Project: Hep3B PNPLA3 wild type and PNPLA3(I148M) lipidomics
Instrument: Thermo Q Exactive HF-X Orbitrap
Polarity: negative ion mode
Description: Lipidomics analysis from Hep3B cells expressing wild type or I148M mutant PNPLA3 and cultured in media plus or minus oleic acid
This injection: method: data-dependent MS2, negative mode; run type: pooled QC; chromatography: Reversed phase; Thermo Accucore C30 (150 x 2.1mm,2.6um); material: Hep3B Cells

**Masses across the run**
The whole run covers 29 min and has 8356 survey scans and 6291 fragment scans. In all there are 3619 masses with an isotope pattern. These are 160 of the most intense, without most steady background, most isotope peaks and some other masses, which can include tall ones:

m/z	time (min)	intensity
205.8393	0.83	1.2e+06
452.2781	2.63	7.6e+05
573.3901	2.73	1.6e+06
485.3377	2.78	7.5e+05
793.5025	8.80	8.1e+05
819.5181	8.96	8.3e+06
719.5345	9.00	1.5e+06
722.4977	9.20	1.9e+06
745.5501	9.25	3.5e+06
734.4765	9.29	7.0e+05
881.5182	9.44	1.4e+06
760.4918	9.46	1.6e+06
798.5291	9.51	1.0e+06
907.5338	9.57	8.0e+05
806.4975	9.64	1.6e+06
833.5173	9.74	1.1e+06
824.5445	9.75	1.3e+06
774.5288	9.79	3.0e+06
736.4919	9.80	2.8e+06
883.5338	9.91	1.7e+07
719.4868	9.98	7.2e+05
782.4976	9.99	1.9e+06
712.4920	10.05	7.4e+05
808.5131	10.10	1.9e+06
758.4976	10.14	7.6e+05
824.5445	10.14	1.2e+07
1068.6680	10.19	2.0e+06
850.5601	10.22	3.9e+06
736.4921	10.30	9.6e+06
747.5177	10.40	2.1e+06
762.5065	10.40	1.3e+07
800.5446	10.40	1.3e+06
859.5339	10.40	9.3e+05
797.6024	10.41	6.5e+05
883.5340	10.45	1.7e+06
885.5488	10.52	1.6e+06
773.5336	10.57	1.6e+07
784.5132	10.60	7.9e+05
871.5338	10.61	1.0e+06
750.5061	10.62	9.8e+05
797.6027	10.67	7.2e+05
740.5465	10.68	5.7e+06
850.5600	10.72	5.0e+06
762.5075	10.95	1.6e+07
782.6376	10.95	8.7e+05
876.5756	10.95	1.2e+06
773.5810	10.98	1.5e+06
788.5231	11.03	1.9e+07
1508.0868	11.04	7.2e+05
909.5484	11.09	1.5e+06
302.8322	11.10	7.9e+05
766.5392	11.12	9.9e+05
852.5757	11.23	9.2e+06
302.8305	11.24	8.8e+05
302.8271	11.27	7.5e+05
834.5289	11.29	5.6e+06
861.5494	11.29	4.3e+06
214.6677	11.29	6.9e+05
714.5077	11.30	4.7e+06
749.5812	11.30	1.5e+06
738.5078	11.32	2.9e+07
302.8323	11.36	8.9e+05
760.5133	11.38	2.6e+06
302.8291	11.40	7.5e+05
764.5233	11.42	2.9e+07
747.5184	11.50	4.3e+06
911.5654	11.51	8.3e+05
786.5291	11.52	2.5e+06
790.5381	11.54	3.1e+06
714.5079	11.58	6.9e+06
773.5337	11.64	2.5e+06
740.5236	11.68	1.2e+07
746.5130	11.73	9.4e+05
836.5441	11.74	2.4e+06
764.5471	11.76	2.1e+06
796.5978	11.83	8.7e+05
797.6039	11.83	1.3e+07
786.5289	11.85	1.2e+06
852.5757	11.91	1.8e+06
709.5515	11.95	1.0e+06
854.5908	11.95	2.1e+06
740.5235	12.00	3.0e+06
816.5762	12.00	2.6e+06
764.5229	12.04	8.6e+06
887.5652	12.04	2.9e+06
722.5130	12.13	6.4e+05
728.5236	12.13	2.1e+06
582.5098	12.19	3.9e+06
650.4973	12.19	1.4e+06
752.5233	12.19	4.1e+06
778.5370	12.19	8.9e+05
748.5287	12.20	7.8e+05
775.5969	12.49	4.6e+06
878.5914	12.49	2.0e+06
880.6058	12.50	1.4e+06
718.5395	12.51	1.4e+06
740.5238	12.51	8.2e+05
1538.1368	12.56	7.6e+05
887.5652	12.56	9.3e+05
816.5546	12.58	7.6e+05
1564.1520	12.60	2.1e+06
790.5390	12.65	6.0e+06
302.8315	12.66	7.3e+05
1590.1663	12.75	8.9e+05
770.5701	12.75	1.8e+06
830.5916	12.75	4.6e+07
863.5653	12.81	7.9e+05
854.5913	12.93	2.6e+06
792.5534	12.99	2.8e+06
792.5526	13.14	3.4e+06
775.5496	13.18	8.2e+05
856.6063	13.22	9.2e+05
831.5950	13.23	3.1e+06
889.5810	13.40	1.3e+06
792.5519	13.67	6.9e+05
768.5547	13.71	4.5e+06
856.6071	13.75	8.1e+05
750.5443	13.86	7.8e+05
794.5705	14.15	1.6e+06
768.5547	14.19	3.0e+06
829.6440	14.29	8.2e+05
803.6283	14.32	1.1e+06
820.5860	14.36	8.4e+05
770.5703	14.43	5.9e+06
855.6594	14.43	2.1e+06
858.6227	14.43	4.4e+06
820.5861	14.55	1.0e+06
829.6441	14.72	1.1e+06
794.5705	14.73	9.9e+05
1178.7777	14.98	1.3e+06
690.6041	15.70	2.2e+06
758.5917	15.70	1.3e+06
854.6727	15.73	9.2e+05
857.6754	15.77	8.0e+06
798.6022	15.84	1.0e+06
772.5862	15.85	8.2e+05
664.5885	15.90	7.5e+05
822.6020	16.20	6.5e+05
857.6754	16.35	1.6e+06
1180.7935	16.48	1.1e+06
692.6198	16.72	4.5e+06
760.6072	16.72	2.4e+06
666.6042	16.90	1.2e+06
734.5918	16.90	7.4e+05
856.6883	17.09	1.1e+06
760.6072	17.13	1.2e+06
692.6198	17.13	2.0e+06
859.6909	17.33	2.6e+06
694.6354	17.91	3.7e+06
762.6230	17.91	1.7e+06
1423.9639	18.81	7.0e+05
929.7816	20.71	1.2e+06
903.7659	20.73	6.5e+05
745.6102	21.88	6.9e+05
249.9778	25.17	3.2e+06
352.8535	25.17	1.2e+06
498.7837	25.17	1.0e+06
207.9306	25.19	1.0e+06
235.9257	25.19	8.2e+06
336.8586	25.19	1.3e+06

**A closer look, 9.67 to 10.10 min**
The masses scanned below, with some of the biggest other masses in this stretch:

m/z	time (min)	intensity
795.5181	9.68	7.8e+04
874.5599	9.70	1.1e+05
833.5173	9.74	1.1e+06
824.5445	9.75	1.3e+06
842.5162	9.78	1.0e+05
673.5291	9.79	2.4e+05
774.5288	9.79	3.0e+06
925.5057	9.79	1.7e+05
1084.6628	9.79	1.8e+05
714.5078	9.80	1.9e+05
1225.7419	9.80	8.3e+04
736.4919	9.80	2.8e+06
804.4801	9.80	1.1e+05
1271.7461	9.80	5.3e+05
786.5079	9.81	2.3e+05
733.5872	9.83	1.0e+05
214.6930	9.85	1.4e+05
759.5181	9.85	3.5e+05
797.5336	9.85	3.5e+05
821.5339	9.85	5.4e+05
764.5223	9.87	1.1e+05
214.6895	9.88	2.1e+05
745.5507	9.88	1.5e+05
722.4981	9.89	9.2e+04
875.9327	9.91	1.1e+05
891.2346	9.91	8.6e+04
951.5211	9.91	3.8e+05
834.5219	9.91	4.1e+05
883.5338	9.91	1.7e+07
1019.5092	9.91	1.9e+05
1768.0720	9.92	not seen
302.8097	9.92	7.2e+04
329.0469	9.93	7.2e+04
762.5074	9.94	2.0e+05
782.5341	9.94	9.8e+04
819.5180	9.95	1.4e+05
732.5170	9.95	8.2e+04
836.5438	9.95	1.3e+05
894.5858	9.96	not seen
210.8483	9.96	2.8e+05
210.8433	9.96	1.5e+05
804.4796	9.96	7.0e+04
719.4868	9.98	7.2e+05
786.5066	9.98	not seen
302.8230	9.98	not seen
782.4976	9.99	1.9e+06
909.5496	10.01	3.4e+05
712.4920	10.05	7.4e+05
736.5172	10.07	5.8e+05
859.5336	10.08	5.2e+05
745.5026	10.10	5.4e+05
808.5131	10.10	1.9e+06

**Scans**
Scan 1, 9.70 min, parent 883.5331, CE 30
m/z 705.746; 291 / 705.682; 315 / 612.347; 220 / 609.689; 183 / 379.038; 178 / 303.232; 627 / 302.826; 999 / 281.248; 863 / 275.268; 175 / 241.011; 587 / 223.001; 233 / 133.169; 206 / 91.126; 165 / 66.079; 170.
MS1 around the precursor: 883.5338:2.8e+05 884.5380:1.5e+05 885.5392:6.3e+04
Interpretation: PI 18:1_20:4, C47H81O13P, [M-H]-; phosphatidylinositol by its class-specific fragments.
Peaks:
- 223.001 = C6H8O7P-
- 241.011 = C6H10O8P-
- 281.248 = C18H33O2-
- 303.232 = C20H31O2-
- 379.038 = C20H12O6P-

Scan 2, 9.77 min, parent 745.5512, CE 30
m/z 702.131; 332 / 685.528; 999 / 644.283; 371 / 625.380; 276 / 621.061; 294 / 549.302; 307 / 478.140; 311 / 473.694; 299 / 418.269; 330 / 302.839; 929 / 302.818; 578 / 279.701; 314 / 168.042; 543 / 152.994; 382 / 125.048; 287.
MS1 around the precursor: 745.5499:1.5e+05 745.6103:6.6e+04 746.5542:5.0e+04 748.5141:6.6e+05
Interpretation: Level 3: SM 34:2;O2 | C39H77N2O6P | [M+HCOO]-.
Peaks:
- 168.042 = C4H11NO4P-
- 685.528 = C38H74N2O6P-

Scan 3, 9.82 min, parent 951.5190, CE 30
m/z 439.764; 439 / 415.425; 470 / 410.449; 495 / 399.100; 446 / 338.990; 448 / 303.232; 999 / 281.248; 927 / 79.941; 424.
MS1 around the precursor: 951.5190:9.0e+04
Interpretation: Elutes with scan 1, and together they fit one molecule, C47H81O13P, as [M-H]- there and [M-H+HCOONa]- here. Probably PI 38:5, C47H81O13P, as [M-H+HCOONa]-. This ion alone may not settle the call. (p = 0.90).
Peaks:
- 281.248 = C18H33O2-
- 303.232 = C20H31O2-

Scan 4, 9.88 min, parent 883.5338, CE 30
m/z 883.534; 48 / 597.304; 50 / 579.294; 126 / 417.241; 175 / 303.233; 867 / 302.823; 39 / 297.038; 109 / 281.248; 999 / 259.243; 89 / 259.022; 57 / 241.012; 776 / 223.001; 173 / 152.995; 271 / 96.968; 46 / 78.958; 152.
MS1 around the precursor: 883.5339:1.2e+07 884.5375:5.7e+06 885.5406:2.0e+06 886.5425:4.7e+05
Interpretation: PI 18:1_20:4, C47H81O13P, [M-H]-; phosphatidylinositol by its class-specific fragments.
Peaks:
- 152.995 = C3H6O5P-
- 223.001 = C6H8O7P-
- 241.012 = C6H10O8P-
- 259.022 = C6H12O9P-
- 259.243 = C19H31-
- 281.248 = C18H33O2-
- 297.038 = C9H14O9P-
- 303.233 = C20H31O2-
- 417.241 = C21H38O6P-
- 579.294 = C27H48O11P-
- 597.304 = C27H50O12P-
- 883.534 = C47H80O13P- (precursor)

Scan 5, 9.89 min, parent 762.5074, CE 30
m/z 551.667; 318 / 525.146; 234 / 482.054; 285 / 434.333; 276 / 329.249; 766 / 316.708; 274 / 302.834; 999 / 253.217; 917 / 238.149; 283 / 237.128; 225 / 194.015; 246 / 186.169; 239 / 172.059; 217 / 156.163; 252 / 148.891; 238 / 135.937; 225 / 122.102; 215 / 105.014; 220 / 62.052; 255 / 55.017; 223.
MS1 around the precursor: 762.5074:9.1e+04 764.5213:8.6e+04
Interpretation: Best ion formula, uncertain: C43H73NO8P-. Much of the strong signal is not assigned to this ion.

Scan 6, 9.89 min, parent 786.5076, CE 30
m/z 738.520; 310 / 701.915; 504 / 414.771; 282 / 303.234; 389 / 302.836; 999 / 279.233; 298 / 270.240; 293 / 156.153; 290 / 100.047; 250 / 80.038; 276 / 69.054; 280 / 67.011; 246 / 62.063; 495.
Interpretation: Best ion formula, uncertain: C45H73NO8P-. Much of the strong signal is not assigned to this ion.

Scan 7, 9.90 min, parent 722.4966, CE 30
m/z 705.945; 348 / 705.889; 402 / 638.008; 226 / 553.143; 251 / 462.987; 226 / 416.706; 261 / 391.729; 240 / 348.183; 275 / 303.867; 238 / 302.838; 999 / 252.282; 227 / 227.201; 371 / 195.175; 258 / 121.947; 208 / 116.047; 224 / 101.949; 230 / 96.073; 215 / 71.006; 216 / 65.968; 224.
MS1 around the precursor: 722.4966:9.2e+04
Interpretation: Ion formula C37H73NO10P-; adduct and structure open. A better scan would help confirm this. Much of the strong signal is not assigned to this ion.

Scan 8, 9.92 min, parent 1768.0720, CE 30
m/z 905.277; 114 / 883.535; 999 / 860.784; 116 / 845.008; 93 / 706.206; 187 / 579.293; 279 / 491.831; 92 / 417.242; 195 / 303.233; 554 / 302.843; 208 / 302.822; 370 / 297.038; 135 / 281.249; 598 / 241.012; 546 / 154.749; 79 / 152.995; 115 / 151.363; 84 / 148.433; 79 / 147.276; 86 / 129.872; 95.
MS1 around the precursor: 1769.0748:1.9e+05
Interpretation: Best ion formula, uncertain: C94H161O26P2-. This ion alone may not settle the call. Much of the strong signal is not assigned to this ion.

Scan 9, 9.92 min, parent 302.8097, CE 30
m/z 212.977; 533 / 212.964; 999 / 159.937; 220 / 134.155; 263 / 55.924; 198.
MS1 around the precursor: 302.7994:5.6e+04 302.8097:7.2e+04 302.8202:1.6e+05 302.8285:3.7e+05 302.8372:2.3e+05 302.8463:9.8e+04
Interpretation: Likely inorganic or metal-containing ion. (p = 0.65) The spectrum may be mixed.

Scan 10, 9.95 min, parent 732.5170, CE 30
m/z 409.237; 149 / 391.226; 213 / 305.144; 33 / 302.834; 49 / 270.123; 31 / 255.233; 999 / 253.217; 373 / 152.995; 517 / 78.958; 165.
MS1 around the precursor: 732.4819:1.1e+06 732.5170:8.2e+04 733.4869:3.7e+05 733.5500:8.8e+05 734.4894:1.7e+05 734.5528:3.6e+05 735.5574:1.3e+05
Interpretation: Best ion formula, uncertain: C39H75NO9P-. (p = 0.51) The spectrum may be mixed.
Peaks:
- 152.995 = C3H6O5P-
- 253.217 = C16H29O2-
- 255.233 = C16H31O2-
- 391.226 = C19H36O6P-

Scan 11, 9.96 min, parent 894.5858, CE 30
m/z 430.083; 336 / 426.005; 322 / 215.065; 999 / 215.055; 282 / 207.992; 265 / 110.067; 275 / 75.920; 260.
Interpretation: Best ion formula, uncertain: C49H85NO11P-.

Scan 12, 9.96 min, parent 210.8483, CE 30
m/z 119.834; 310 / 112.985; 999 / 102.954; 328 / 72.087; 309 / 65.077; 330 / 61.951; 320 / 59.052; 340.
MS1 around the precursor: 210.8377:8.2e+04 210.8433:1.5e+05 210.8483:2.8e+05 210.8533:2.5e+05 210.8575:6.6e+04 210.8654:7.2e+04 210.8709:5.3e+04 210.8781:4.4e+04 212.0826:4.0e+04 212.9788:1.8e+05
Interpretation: Likely inorganic or metal-containing ion. (p = 0.65) The spectrum may be mixed.

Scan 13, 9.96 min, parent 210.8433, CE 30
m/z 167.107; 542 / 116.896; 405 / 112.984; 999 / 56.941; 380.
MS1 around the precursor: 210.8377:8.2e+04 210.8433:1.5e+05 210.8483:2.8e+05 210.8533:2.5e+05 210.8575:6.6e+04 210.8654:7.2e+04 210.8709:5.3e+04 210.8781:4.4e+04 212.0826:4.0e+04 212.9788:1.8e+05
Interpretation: Likely inorganic or metal-containing ion. (p = 0.65) The spectrum may be mixed.

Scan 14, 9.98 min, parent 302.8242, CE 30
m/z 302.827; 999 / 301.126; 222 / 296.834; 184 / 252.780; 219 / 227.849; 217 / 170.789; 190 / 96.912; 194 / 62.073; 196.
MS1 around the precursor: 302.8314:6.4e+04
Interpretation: Likely inorganic or metal-containing ion. (p = 0.65)

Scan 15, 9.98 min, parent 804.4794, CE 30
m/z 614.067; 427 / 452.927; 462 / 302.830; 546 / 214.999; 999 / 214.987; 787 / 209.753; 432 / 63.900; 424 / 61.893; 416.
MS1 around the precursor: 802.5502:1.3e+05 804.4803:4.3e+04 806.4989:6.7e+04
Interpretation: Best ion formula, uncertain: C42H72NNaO10P-. This ion alone may not settle the call. Much of the strong signal is not assigned to this ion.

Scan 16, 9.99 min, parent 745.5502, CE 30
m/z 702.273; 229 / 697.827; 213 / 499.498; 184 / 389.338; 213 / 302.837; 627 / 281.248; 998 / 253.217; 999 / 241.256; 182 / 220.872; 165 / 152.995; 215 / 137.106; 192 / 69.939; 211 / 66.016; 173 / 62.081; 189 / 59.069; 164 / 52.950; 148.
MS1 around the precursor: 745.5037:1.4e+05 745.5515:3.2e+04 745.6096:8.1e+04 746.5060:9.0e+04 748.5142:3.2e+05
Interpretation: A weak lead: PE-Cer 36:2;O2, C38H75N2O6P, [M+CH3COO]-. (p = 0.51) The spectrum may be mixed.
Peaks:
- 253.217 = C16H29O2-
- 281.248 = C18H33O2-
- 389.338 = C21H45N2O4-
- 499.498 = C34H63N2-

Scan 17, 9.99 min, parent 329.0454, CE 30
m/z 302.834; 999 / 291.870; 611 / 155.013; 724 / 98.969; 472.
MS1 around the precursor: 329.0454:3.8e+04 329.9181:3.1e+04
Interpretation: Likely inorganic or metal-containing ion. (p = 0.65)

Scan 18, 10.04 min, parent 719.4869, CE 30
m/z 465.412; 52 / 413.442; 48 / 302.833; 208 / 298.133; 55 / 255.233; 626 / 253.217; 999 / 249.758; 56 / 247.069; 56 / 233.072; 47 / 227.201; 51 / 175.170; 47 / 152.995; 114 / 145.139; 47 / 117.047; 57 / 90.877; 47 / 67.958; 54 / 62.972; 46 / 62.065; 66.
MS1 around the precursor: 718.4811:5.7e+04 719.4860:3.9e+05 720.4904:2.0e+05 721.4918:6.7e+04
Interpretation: PG 16:0_16:1, C38H73O10P, [M-H]-; phosphatidylglycerol (or its isomer BMP) by its class-specific fragments. Chain lengths come from the fragments; sn-positions and double-bond positions are open.
Peaks:
- 175.170 = C10H23O2-
- 227.201 = C14H27O2-
- 253.217 = C16H29O2-
- 255.233 = C16H31O2-

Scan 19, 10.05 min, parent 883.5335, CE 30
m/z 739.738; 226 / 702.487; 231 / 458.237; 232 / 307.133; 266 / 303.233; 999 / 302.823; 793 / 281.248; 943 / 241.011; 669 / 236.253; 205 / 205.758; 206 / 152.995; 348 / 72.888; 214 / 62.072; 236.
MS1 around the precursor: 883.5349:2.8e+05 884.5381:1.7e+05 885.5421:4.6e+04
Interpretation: Fragments are those of a phosphatidylinositol. Mass fits PI 18:1_20:4, C47H81O13P, as [M-H]-.
Peaks:
- 152.995 = C3H6O5P-
- 241.011 = C6H10O8P-
- 281.248 = C18H33O2-
- 303.233 = C20H31O2-
- 307.133 = C20H19O3-
- 702.487 = C45H66O6-•

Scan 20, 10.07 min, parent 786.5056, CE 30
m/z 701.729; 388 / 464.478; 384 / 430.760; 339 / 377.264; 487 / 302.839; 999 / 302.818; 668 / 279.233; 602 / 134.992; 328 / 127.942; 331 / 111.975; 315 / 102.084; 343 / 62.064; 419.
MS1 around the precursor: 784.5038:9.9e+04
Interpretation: Best ion formula, uncertain: C45H73NO8P-. A better scan would help confirm this. Much of the strong signal is not assigned to this ion.

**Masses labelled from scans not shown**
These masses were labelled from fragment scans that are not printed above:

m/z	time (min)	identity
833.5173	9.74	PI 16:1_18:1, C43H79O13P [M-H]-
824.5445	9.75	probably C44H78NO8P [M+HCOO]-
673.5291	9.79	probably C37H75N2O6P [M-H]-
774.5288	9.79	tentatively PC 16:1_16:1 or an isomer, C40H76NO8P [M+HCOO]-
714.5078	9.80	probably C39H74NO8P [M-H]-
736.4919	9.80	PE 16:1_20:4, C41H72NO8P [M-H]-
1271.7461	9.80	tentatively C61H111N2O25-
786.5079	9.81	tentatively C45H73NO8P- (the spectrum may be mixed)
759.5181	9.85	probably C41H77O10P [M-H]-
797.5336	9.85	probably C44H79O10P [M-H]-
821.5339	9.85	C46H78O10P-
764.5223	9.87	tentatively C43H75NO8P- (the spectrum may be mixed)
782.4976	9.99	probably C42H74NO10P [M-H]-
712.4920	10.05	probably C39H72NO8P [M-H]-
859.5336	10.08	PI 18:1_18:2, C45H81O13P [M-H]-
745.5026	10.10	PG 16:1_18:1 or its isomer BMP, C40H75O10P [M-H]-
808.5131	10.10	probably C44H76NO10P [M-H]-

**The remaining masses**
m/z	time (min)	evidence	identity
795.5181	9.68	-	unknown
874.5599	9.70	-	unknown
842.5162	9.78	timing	probably [M+HCOO+HCOONa]- of the molecule that gives 774.5288 (tentatively PC 16:1_16:1 or an isomer)
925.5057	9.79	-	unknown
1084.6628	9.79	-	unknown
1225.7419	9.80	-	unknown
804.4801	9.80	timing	probably [M-H+HCOONa]- of the molecule that gives 736.4919 (PE 16:1_20:4)
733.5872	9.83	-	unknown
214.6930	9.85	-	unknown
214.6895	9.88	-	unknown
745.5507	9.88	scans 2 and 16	SM 34:2;O2, C39H77N2O6P [M+HCOO]-
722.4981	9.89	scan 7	probably C37H73NO10P- (the spectrum may be mixed)
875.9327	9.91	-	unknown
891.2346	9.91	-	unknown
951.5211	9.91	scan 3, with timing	probably [M-H+HCOONa]- of the molecule that gives 883.5338 (PI 18:1_20:4)
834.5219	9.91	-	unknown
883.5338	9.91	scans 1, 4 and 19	PI 18:1_20:4, C47H81O13P [M-H]-
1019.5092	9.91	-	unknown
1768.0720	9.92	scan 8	tentatively C94H161O26P2- (the spectrum may be mixed) (not in the survey scan, so doubtful)
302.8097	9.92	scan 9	probably an inorganic or metal-containing ion
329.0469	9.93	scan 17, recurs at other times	probably an inorganic or metal-containing ion (perhaps background, or a peak's tail)
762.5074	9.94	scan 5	tentatively C43H73NO8P- (the spectrum may be mixed)
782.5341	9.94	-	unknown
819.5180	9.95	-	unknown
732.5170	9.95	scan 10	tentatively C39H75NO9P- (the spectrum may be mixed)
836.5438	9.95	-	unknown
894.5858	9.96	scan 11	tentatively C49H85NO11P- (not in the survey scan, so doubtful)
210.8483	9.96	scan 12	probably an inorganic or metal-containing ion
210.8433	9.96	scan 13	probably an inorganic or metal-containing ion
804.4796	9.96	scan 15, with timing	probably [M+Na-2H]- of the molecule that gives 782.4976 (C42H74NO10P)
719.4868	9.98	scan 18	PG 16:0_16:1 or its isomer BMP, C38H73O10P [M-H]-
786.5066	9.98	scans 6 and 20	tentatively C45H73NO8P- (the spectrum may be mixed) (not in the survey scan, so doubtful)
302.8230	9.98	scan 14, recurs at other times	probably an inorganic or metal-containing ion (not in the survey scan, so doubtful) (perhaps background, or a peak's tail)
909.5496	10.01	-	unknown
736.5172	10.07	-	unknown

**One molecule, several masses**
- At 9.79 min, 2 masses probably come from one molecule, tentatively PC 16:1_16:1 or an isomer (C40H76NO8P): 774.5288 [M+HCOO]- and 842.5162 [M+HCOO+HCOONa]-.
- At 9.80 min, 2 masses probably come from one molecule, PE 16:1_20:4 (C41H72NO8P): 736.4919 [M-H]- and 804.4801 [M-H+HCOONa]-.
- At 9.91 min, 2 masses probably come from one molecule, PI 18:1_20:4 (C47H81O13P): 883.5338 [M-H]- and 951.5211 [M-H+HCOONa]-.
- At 9.99 min, 2 masses probably come from one molecule, C42H74NO10P: 782.4976 [M-H]- and 804.4796 [M+Na-2H]-.